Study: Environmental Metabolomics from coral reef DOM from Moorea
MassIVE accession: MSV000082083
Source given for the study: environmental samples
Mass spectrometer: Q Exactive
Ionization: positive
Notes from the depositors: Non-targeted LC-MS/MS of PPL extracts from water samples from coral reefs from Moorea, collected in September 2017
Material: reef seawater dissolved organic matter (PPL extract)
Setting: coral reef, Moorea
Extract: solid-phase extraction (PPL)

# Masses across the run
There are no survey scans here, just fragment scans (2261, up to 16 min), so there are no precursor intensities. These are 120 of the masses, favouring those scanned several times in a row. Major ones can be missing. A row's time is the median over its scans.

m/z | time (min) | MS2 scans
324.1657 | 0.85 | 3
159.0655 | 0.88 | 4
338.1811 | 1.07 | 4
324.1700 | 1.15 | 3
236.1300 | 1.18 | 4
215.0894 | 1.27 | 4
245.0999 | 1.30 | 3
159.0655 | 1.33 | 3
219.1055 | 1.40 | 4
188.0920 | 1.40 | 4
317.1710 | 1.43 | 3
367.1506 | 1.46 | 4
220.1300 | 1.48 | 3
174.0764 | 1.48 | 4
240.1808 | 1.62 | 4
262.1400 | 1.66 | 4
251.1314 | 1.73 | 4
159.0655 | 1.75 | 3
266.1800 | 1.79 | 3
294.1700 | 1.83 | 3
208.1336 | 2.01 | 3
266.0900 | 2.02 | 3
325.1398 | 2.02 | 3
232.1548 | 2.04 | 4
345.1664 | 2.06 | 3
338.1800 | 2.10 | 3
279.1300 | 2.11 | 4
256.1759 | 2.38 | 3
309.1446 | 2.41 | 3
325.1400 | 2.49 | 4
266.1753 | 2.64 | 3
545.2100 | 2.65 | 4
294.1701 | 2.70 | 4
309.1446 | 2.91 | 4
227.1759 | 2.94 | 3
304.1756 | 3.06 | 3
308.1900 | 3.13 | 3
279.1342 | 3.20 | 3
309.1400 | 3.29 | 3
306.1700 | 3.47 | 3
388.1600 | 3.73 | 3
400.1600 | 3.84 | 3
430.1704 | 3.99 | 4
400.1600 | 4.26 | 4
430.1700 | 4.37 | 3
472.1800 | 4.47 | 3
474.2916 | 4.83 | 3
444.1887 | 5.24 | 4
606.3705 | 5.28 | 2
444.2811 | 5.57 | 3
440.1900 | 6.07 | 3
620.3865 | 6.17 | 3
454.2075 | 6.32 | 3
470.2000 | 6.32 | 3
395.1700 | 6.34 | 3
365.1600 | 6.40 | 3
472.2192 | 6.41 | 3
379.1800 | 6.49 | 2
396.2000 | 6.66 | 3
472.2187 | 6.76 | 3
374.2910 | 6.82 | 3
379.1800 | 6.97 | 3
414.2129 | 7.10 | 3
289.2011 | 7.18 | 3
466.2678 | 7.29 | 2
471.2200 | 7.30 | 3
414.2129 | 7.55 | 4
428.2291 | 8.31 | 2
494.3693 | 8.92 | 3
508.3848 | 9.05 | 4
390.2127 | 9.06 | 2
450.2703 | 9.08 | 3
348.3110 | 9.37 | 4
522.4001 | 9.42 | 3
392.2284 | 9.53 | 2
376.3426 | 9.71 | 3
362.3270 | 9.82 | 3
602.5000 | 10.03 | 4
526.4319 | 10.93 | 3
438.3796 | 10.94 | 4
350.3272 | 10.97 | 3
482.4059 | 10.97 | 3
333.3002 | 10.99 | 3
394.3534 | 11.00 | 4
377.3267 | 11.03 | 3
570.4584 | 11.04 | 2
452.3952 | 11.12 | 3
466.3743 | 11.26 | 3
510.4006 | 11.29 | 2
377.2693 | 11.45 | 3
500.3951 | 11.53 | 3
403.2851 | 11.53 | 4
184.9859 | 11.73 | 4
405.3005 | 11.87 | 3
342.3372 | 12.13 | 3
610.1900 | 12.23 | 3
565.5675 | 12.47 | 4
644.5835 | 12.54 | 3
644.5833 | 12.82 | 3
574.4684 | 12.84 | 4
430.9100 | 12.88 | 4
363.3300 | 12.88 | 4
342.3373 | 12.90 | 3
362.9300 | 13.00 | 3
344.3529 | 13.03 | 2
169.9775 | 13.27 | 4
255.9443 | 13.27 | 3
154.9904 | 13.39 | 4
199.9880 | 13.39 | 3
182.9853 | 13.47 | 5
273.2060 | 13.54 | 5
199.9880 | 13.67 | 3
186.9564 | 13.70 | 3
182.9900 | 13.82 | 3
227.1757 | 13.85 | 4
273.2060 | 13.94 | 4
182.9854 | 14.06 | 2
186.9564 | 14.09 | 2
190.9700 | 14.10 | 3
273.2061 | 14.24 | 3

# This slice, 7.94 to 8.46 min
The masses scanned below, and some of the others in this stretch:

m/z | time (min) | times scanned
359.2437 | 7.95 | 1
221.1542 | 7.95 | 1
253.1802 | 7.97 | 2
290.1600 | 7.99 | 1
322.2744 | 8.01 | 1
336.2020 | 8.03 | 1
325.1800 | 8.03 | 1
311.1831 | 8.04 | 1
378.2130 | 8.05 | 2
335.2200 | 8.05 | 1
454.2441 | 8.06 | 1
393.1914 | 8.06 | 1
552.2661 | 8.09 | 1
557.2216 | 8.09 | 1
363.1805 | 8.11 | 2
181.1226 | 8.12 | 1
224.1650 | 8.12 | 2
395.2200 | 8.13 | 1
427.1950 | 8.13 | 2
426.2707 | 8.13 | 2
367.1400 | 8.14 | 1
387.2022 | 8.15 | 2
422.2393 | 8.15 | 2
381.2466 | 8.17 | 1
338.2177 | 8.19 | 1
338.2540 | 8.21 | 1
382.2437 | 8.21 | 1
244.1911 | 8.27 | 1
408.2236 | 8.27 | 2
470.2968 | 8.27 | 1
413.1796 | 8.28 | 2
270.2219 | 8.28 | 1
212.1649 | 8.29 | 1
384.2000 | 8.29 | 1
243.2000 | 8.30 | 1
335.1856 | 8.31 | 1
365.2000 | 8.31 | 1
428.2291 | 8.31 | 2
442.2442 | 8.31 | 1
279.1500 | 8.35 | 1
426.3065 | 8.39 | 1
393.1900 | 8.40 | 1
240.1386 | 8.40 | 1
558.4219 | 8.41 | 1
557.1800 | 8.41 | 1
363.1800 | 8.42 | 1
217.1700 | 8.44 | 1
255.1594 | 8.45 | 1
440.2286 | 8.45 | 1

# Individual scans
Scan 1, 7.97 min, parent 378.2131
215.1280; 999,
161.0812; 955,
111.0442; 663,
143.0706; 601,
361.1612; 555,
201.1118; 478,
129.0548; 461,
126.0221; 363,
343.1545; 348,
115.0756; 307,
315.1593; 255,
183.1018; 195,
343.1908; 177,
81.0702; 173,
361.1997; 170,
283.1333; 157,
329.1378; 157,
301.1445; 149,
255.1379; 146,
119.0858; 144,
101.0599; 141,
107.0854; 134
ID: C17H32NO8+; most likely C17H28O8 as [M+NH4]+. No structure assigned. Confidence 0.98.
Fragment ions: 81.0702 C6H9+ | 101.0599 C5H9O2+ | 107.0854 C8H11+ | 111.0442 C6H7O2+ | 115.0756 C6H11O2+ | 119.0858 C9H11+ | 129.0548 C6H9O3+ | 143.0706 C7H11O3+ | 161.0812 C7H13O4+ | 183.1018 C10H15O3+ | 201.1118 C10H17O4+ | 215.1280 C11H19O4+

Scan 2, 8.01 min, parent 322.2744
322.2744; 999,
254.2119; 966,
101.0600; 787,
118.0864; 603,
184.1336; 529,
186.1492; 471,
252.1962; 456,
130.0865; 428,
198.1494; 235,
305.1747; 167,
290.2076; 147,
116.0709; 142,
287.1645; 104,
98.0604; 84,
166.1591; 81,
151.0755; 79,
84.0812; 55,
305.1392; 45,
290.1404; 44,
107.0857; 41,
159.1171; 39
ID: C20H36NO2+; most likely C20H35NO2 as [M+H]+. No structure assigned. Confidence 0.89.
Fragment ions: 84.0812 C5H10N+ | 98.0604 C5H8NO+ | 101.0600 C5H9O2+ | 107.0857 C8H11+ | 116.0709 C5H10NO2+ | 118.0864 C5H12NO2+ | 130.0865 C6H12NO2+ | 151.0755 C9H11O2+ | 159.1171 C12H15+ | 166.1591 C11H20N+ | 184.1336 C10H18NO2+ | 186.1492 C10H20NO2+ | 198.1494 C11H20NO2+ | 252.1962 C15H26NO2+ (loss of C5H10) | 254.2119 C15H28NO2+ (loss of C5H8) | 322.2744 precursor

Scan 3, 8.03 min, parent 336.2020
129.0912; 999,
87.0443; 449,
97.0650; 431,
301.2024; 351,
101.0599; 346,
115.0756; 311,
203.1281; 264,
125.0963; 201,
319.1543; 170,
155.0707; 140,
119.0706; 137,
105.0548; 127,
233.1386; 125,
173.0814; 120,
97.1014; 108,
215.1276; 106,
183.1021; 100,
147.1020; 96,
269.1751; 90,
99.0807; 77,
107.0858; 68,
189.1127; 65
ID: C15H30NO7+; most likely C15H26O7 as [M+NH4]+. No structure assigned. A better scan would help confirm this. Confidence 0.84.
Fragment ions: 87.0443 C4H7O2+ | 97.0650 C6H9O+ | 97.1014 C7H13+ | 99.0807 C6H11O+ | 101.0599 C5H9O2+ | 105.0548 C4H9O3+ | 107.0858 C8H11+ | 115.0756 C6H11O2+ | 119.0706 C5H11O3+ | 125.0963 C8H13O+ | 129.0912 C7H13O2+ | 147.1020 C7H15O3+ | 155.0707 C8H11O3+ | 173.0814 C8H13O4+ | 183.1021 C10H15O3+ | 189.1127 C9H17O4+ | 203.1281 C10H19O4+ | 215.1276 C11H19O4+ | 233.1386 C11H21O5+

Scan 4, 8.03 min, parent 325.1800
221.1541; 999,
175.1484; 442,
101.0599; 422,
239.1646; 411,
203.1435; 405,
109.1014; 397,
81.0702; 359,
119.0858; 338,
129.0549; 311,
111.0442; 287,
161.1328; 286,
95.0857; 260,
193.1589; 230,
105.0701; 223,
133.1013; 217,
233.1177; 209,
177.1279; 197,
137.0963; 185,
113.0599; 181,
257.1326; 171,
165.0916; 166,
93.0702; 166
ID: Tentative composition C21H25O3+. A better scan would help confirm this. Confidence 0.85.
Fragment ions: 81.0702 C6H9+ | 93.0702 C7H9+ | 95.0857 C7H11+ | 101.0599 C5H9O2+ | 105.0701 C8H9+ | 109.1014 C8H13+ | 111.0442 C6H7O2+ | 113.0599 C6H9O2+ | 119.0858 C9H11+ | 129.0549 C6H9O3+ | 133.1013 C10H13+ | 137.0963 C9H13O+ | 161.1328 C12H17+ | 165.0916 C10H13O2+ | 175.1484 C13H19+ | 177.1279 C12H17O+ | 193.1589 C13H21O+ | 203.1435 C14H19O+ | 221.1541 C14H21O2+ | 233.1177 C14H17O3+ (loss of C7H8) | 257.1326 C20H17+

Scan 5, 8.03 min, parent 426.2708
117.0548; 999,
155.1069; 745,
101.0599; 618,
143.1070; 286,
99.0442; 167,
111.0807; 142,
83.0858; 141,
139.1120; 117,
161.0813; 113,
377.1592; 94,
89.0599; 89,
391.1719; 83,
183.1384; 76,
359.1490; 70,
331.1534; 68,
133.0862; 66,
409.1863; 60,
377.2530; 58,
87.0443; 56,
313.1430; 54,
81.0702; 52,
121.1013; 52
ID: C19H40NO9+; most likely C19H36O9 as [M+NH4]+. No structure assigned. Confidence 0.94.
Fragment ions: 81.0702 C6H9+ | 83.0858 C6H11+ | 87.0443 C4H7O2+ | 89.0599 C4H9O2+ | 99.0442 C5H7O2+ | 101.0599 C5H9O2+ | 111.0807 C7H11O+ | 117.0548 C5H9O3+ | 121.1013 C9H13+ | 133.0862 C6H13O3+ | 139.1120 C9H15O+ | 143.1070 C8H15O2+ | 155.1069 C9H15O2+ | 161.0813 C7H13O4+ | 183.1384 C11H19O2+

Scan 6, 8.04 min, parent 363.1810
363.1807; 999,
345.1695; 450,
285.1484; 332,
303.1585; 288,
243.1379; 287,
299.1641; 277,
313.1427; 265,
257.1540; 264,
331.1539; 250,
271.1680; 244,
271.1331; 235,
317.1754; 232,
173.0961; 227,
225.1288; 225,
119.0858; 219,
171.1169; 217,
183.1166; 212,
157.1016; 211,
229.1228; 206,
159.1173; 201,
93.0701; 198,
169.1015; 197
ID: C20H27O6+; most likely C20H26O6 as [M+H]+. No structure assigned. Confidence 0.87.
Fragment ions: 93.0701 C7H9+ | 119.0858 C9H11+ | 157.1016 C12H13+ | 159.1173 C12H15+ | 169.1015 C13H13+ | 171.1169 C13H15+ | 173.0961 C12H13O+ | 183.1166 C14H15+ | 225.1288 C16H17O+ | 229.1228 C15H17O2+ | 243.1379 C16H19O2+ | 257.1540 C17H21O2+ | 271.1331 C17H19O3+ (loss of C3H8O3) | 285.1484 C18H21O3+ (loss of C2H6O3) | 299.1641 C19H23O3+ (loss of CH2O2 + H2O) | 303.1585 C18H23O4+ (loss of C2H4O2) | 313.1427 C19H21O4+ | 317.1754 C19H25O4+ (loss of CH2O2) | 331.1539 C19H23O5+ (loss of CH4O) | 345.1695 C20H25O5+ (loss of H2O) | 363.1807 precursor

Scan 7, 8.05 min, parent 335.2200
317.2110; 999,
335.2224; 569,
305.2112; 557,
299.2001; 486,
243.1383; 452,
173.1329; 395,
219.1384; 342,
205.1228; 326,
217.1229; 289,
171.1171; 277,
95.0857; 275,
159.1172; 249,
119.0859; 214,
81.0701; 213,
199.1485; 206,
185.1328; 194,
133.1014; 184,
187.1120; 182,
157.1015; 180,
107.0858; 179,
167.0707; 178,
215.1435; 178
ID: C20H31O4+; most likely C20H30O4 as [M+H]+. No structure assigned. Confidence 0.83.
Fragment ions: 81.0701 C6H9+ | 95.0857 C7H11+ | 107.0858 C8H11+ | 119.0859 C9H11+ | 133.1014 C10H13+ | 157.1015 C12H13+ | 159.1172 C12H15+ | 167.0707 C9H11O3+ | 171.1171 C13H15+ | 173.1329 C13H17+ | 185.1328 C14H17+ | 187.1120 C13H15O+ | 199.1485 C15H19+ | 205.1228 C13H17O2+ | 215.1435 C15H19O+ | 217.1229 C14H17O2+ | 219.1384 C14H19O2+ | 299.2001 C20H27O2+ (loss of 2 H2O) | 305.2112 C19H29O3+ (loss of CH2O) | 317.2110 C20H29O3+ (loss of H2O) | 335.2224 precursor

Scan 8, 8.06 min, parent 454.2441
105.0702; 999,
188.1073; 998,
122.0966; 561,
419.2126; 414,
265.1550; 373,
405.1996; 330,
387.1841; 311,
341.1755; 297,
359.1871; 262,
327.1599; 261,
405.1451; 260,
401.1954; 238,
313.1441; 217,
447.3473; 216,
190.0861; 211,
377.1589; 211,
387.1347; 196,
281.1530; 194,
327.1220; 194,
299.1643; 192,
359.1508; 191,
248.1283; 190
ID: Ion formula C23H36NO8+; adduct and structure open. Confidence 1.00.
Fragment ions: 105.0702 C8H9+ | 188.1073 C12H14NO+ | 190.0861 C11H12NO2+ | 248.1283 C14H18NO3+ | 327.1599 C20H23O4+ | 341.1755 C21H25O4+ | 359.1508 C20H23O6+ | 359.1871 C21H27O5+ | 377.1589 C20H25O7+ | 401.1954 C23H29O6+ (loss of 2 H2O + NH3)

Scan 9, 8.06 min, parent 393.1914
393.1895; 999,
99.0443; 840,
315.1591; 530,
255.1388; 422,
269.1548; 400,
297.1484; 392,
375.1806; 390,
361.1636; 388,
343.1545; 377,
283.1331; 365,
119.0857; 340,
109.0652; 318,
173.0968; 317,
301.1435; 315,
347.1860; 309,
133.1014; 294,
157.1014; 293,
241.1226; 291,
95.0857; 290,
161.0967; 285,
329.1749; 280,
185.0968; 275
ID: C21H29O7+; most likely C21H28O7 as [M+H]+. No structure assigned. Confidence 0.71.
Fragment ions: 95.0857 C7H11+ | 99.0443 C5H7O2+ | 109.0652 C7H9O+ | 119.0857 C9H11+ | 133.1014 C10H13+ | 157.1014 C12H13+ | 161.0967 C11H13O+ | 173.0968 C12H13O+ | 185.0968 C13H13O+ | 241.1226 C16H17O2+ | 255.1388 C17H19O2+ | 269.1548 C18H21O2+ | 283.1331 C18H19O3+ | 297.1484 C19H21O3+ | 301.1435 C18H21O4+ (loss of C3H8O3) | 315.1591 C19H23O4+ (loss of C2H6O3) | 329.1749 C20H25O4+ (loss of CH2O2 + H2O) | 343.1545 C20H23O5+ | 347.1860 C20H27O5+ (loss of CH2O2) | 361.1636 C20H25O6+ (loss of CH4O) | 375.1806 C21H27O6+ (loss of H2O) | 393.1895 precursor

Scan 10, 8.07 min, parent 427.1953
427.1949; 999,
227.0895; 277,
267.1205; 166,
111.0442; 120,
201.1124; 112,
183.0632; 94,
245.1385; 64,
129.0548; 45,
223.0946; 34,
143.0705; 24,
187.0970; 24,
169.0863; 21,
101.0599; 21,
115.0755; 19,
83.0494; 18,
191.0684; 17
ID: C19H32NaO9+; most likely C19H32O9 as [M+Na]+. No structure assigned. Confidence 0.97.
Fragment ions: 83.0494 C5H7O+ | 101.0599 C5H9O2+ | 111.0442 C6H7O2+ | 115.0755 C6H11O2+ | 129.0548 C6H9O3+ | 143.0705 C7H11O3+ | 169.0863 C9H13O3+ | 183.0632 C7H12NaO4+ | 187.0970 C9H15O4+ | 191.0684 C9H12NaO3+ | 201.1124 C10H17O4+ | 223.0946 C10H16NaO4+ | 227.0895 C9H16NaO5+ | 245.1385 C12H21O5+ | 267.1205 C12H20NaO5+ | 427.1949 precursor

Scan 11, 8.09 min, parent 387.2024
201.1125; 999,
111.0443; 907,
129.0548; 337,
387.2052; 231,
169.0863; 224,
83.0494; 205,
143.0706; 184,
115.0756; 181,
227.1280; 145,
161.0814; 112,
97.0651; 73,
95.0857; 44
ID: Elutes with scan 10, and the two masses fit one molecule, C19H32O9, as [M+Na]+ there and [M+H-H2O]+ here. The ion is then C19H31O8+.
Fragment ions: 83.0494 C5H7O+ | 95.0857 C7H11+ | 97.0651 C6H9O+ | 111.0443 C6H7O2+ | 115.0756 C6H11O2+ | 129.0548 C6H9O3+ | 143.0706 C7H11O3+ | 161.0814 C7H13O4+ | 169.0863 C9H13O3+ | 201.1125 C10H17O4+ | 227.1280 C12H19O4+ | 387.2052 precursor

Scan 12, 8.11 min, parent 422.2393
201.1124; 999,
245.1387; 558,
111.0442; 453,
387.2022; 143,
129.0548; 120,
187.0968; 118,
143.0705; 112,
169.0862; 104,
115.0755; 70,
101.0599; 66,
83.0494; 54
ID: Comes out with scan 10, and together they fit one molecule, C19H32O9, as [M+Na]+ there and [M+NH4]+ here. The ion is then C19H36NO9+.
Fragment ions: 83.0494 C5H7O+ | 101.0599 C5H9O2+ | 111.0442 C6H7O2+ | 115.0755 C6H11O2+ | 129.0548 C6H9O3+ | 143.0705 C7H11O3+ | 169.0862 C9H13O3+ | 187.0968 C9H15O4+ | 201.1124 C10H17O4+ | 245.1387 C12H21O5+ | 387.2022 C19H31O8+ (loss of H2O + NH3)

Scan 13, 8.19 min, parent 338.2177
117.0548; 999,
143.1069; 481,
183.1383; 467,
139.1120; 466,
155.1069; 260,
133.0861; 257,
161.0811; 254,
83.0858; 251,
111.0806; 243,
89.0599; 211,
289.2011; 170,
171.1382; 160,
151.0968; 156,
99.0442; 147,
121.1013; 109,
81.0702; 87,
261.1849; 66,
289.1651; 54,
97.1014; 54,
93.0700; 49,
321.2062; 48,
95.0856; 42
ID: C15H32NO7+; most likely C15H28O7 as [M+NH4]+. No structure assigned. Confidence 0.87.
Fragment ions: 81.0702 C6H9+ | 83.0858 C6H11+ | 89.0599 C4H9O2+ | 93.0700 C7H9+ | 95.0856 C7H11+ | 97.1014 C7H13+ | 99.0442 C5H7O2+ | 111.0806 C7H11O+ | 117.0548 C5H9O3+ | 121.1013 C9H13+ | 133.0861 C6H13O3+ | 139.1120 C9H15O+ | 143.1069 C8H15O2+ | 151.0968 C6H15O4+ | 155.1069 C9H15O2+ | 161.0811 C7H13O4+ | 171.1382 C10H19O2+ | 183.1383 C11H19O2+ | 289.1651 C14H25O6+

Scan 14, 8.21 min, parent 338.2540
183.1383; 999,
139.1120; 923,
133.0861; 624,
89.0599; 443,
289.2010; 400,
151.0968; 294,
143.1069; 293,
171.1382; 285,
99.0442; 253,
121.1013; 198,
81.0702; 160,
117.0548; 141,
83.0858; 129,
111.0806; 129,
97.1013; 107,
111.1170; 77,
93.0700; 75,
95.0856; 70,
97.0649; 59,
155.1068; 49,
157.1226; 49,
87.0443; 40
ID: C16H36NO6+; most likely C16H32O6 as [M+NH4]+. No structure assigned. Confidence 0.99. Likely class: Fatty Acyls.
Fragment ions: 81.0702 C6H9+ | 83.0858 C6H11+ | 87.0443 C4H7O2+ | 89.0599 C4H9O2+ | 93.0700 C7H9+ | 95.0856 C7H11+ | 97.0649 C6H9O+ | 97.1013 C7H13+ | 99.0442 C5H7O2+ | 111.0806 C7H11O+ | 111.1170 C8H15+ | 117.0548 C5H9O3+ | 121.1013 C9H13+ | 133.0861 C6H13O3+ | 139.1120 C9H15O+ | 143.1069 C8H15O2+ | 151.0968 C6H15O4+ | 155.1068 C9H15O2+ | 157.1226 C9H17O2+ | 171.1382 C10H19O2+ | 183.1383 C11H19O2+ | 289.2010 C15H29O5+

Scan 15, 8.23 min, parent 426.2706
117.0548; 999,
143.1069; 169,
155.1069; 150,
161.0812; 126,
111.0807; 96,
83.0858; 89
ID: C19H40NO9+; most likely C19H36O9 as [M+NH4]+. No structure assigned. Confidence 0.96.
Fragment ions: 83.0858 C6H11+ | 111.0807 C7H11O+ | 117.0548 C5H9O3+ | 143.1069 C8H15O2+ | 155.1069 C9H15O2+ | 161.0812 C7H13O4+
Possible structures for C19H36O9 [M+NH4]+ (probability): COC(=O)CCCCCCOCCOCCOCCOCCOCC(=O)OC (in silico): 11% | none of these: 89%

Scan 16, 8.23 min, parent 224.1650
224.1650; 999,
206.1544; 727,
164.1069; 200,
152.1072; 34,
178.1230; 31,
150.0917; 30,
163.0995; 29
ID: C13H22NO2+; most likely C13H21NO2 as [M+H]+. No structure assigned. Confidence 0.86.
Fragment ions: 150.0917 C9H12NO+ (loss of C4H10O) | 152.1072 C9H14NO+ (loss of C4H8O) | 164.1069 C10H14NO+ (loss of C3H8O) | 178.1230 C11H16NO+ (loss of C2H6O) | 206.1544 C13H20NO+ (loss of H2O) | 224.1650 precursor

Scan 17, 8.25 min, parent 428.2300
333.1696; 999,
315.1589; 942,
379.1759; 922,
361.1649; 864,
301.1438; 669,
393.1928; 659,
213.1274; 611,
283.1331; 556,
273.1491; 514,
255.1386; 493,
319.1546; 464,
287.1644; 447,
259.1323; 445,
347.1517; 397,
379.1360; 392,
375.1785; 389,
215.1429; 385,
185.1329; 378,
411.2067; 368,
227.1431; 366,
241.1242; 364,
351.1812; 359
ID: C21H34NO8+; most likely C21H30O8 as [M+NH4]+. No structure assigned. Confidence 0.93.
Fragment ions: 185.1329 C14H17+ | 213.1274 C15H17O+ | 215.1429 C15H19O+ | 227.1431 C16H19O+ | 283.1331 C18H19O3+ | 287.1644 C18H23O3+ | 301.1438 C18H21O4+ | 315.1589 C19H23O4+ | 319.1546 C18H23O5+ | 333.1696 C19H25O5+ | 351.1812 C19H27O6+ (loss of C2H7NO2) | 361.1649 C20H25O6+ | 379.1759 C20H27O7+ | 393.1928 C21H29O7+ (loss of H2O + NH3)

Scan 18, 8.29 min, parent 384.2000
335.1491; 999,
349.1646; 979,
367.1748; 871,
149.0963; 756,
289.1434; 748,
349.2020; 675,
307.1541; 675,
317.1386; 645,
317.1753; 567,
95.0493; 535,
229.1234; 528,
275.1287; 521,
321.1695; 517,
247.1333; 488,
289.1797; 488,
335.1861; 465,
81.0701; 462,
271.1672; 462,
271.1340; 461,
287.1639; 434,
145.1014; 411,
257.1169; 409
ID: C19H30NO7+; most likely C19H26O7 as [M+NH4]+. No structure assigned. Confidence 0.98.
Fragment ions: 81.0701 C6H9+ | 95.0493 C6H7O+ | 145.1014 C11H13+ | 149.0963 C10H13O+ | 247.1333 C15H19O3+ | 257.1169 C16H17O3+ | 271.1340 C17H19O3+ | 275.1287 C16H19O4+ | 287.1639 C18H23O3+ | 289.1434 C17H21O4+ | 289.1797 C18H25O3+ (loss of CH5NO4) | 307.1541 C17H23O5+ (loss of C2H7NO2) | 317.1386 C18H21O5+ | 321.1695 C18H25O5+ (loss of CH5NO2) | 335.1491 C18H23O6+ | 349.1646 C19H25O6+ (loss of H2O + NH3) | 367.1748 C19H27O7+ (loss of NH3)

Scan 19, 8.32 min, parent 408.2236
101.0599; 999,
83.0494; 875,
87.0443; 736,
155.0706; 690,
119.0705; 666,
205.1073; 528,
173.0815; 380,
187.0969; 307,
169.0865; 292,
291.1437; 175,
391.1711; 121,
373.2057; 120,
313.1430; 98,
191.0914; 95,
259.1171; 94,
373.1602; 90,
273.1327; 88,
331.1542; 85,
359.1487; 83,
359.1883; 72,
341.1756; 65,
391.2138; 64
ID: C18H34NO9+; most likely C18H30O9 as [M+NH4]+. No structure assigned. Confidence 0.99. Likely class: Carboxylic acids and derivatives.
Fragment ions: 83.0494 C5H7O+ | 87.0443 C4H7O2+ | 101.0599 C5H9O2+ | 119.0705 C5H11O3+ | 155.0706 C8H11O3+ | 169.0865 C9H13O3+ | 173.0815 C8H13O4+ | 187.0969 C9H15O4+ | 191.0914 C8H15O5+ | 205.1073 C9H17O5+ | 259.1171 C12H19O6+ | 273.1327 C13H21O6+ | 291.1437 C13H23O7+

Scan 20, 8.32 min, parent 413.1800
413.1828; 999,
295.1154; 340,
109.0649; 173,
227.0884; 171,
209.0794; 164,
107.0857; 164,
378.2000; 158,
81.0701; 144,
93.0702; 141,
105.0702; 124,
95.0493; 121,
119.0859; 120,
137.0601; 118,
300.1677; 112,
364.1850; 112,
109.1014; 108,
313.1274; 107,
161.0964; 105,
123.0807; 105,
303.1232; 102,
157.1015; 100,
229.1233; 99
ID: Appears at about the same time as scan 19, and together they fit one molecule, C18H30O9, as [M+NH4]+ there and [M+Na]+ here. Without that clue: Fragments with one fitting formula: 157.1015 C12H13+, 123.0807 C8H11O+, 119.0859 C9H11+, 109.1014 C8H13+, 109.0649 C7H9O+, 107.0857 C8H11+, 105.0702 C8H9+, 95.0493 C6H7O+, 93.0702 C7H9+, 81.0701 C6H9+.

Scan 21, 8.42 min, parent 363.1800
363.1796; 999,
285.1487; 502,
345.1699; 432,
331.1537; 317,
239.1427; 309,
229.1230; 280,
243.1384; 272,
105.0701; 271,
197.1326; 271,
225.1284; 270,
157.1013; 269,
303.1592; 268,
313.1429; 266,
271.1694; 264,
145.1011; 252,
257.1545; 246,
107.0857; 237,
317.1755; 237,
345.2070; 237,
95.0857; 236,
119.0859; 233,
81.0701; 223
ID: Ion formula C20H27O6+; adduct and structure open. Confidence 1.00.
Fragment ions: 81.0701 C6H9+ | 95.0857 C7H11+ | 105.0701 C8H9+ | 107.0857 C8H11+ | 119.0859 C9H11+ | 145.1011 C11H13+ | 157.1013 C12H13+ | 197.1326 C15H17+ | 225.1284 C16H17O+ | 229.1230 C15H17O2+ | 239.1427 C17H19O+ | 243.1384 C16H19O2+ | 257.1545 C17H21O2+ | 271.1694 C18H23O2+ (loss of C2H4O4) | 285.1487 C18H21O3+ (loss of C2H6O3) | 303.1592 C18H23O4+ (loss of C2H4O2) | 313.1429 C19H21O4+ | 317.1755 C19H25O4+ (loss of CH2O2) | 331.1537 C19H23O5+ (loss of CH4O) | 345.1699 C20H25O5+ (loss of H2O) | 363.1796 precursor

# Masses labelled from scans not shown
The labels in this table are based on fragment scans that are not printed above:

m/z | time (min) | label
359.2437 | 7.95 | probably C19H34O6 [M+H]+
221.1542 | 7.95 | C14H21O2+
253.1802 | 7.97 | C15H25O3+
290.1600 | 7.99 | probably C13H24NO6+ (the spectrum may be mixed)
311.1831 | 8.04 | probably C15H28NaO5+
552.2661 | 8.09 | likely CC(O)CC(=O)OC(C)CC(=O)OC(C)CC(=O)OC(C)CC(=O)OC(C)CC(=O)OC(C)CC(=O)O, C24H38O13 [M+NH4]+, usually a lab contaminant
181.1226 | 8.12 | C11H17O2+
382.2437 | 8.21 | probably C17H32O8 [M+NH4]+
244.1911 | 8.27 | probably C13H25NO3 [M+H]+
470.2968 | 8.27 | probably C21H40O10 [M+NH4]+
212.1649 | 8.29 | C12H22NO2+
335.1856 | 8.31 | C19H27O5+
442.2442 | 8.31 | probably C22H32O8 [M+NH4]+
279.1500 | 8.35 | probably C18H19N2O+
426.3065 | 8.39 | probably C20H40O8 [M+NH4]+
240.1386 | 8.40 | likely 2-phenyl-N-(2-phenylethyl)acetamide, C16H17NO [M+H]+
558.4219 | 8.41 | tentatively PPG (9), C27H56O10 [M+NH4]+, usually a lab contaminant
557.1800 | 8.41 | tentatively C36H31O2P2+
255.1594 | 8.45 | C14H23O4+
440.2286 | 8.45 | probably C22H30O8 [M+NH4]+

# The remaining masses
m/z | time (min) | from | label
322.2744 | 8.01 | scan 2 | probably C20H35NO2 [M+H]+
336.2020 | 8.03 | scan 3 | probably C15H26O7 [M+NH4]+
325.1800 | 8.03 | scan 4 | tentatively C21H25O3+
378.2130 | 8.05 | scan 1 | probably C17H28O8 [M+NH4]+
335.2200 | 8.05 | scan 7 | probably C20H30O4 [M+H]+
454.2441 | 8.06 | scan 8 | C23H36NO8+
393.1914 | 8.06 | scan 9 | probably C21H28O7 [M+H]+
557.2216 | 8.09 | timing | probably [M+Na]+ of the molecule that gives 552.2661 (C24H38O13), usually a lab contaminant
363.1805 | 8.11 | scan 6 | probably C20H26O6 [M+H]+
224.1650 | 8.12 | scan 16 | probably C13H21NO2 [M+H]+
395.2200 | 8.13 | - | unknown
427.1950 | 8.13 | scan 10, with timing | probably [M+Na]+ of the molecule that gives 422.2393 (C19H32O9)
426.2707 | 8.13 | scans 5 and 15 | probably C19H36O9 [M+NH4]+
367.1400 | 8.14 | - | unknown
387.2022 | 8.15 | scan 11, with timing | probably [M+H-H2O]+ of the molecule that gives 422.2393 (C19H32O9)
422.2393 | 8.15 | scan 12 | probably C19H32O9 [M+NH4]+
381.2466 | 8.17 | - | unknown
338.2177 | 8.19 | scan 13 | probably C15H28O7 [M+NH4]+
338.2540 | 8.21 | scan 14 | probably C16H32O6 [M+NH4]+
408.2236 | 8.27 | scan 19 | probably C18H30O9 [M+NH4]+
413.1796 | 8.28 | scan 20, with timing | probably [M+Na]+ of the molecule that gives 408.2236 (C18H30O9)
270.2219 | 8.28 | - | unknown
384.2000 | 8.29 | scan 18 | probably C19H26O7 [M+NH4]+
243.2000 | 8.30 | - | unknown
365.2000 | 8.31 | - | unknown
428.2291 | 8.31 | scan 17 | probably C21H30O8 [M+NH4]+
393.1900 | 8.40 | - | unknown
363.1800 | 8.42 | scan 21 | C20H27O6+
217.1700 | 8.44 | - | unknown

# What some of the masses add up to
- At 8.09 min, 2 masses probably come from one molecule, likely CC(O)CC(=O)OC(C)CC(=O)OC(C)CC(=O)OC(C)CC(=O)OC(C)CC(=O)OC(C)CC(=O)O (C24H38O13), usually a lab contaminant: 552.2661 [M+NH4]+ and 557.2216 [M+Na]+.
- At 8.15 min, 3 masses probably come from one molecule, C19H32O9: 422.2393 [M+NH4]+, 427.1950 [M+Na]+ and 387.2022 [M+H-H2O]+.
- At 8.27 min, 2 masses probably come from one molecule, C18H30O9: 408.2236 [M+NH4]+ and 413.1796 [M+Na]+.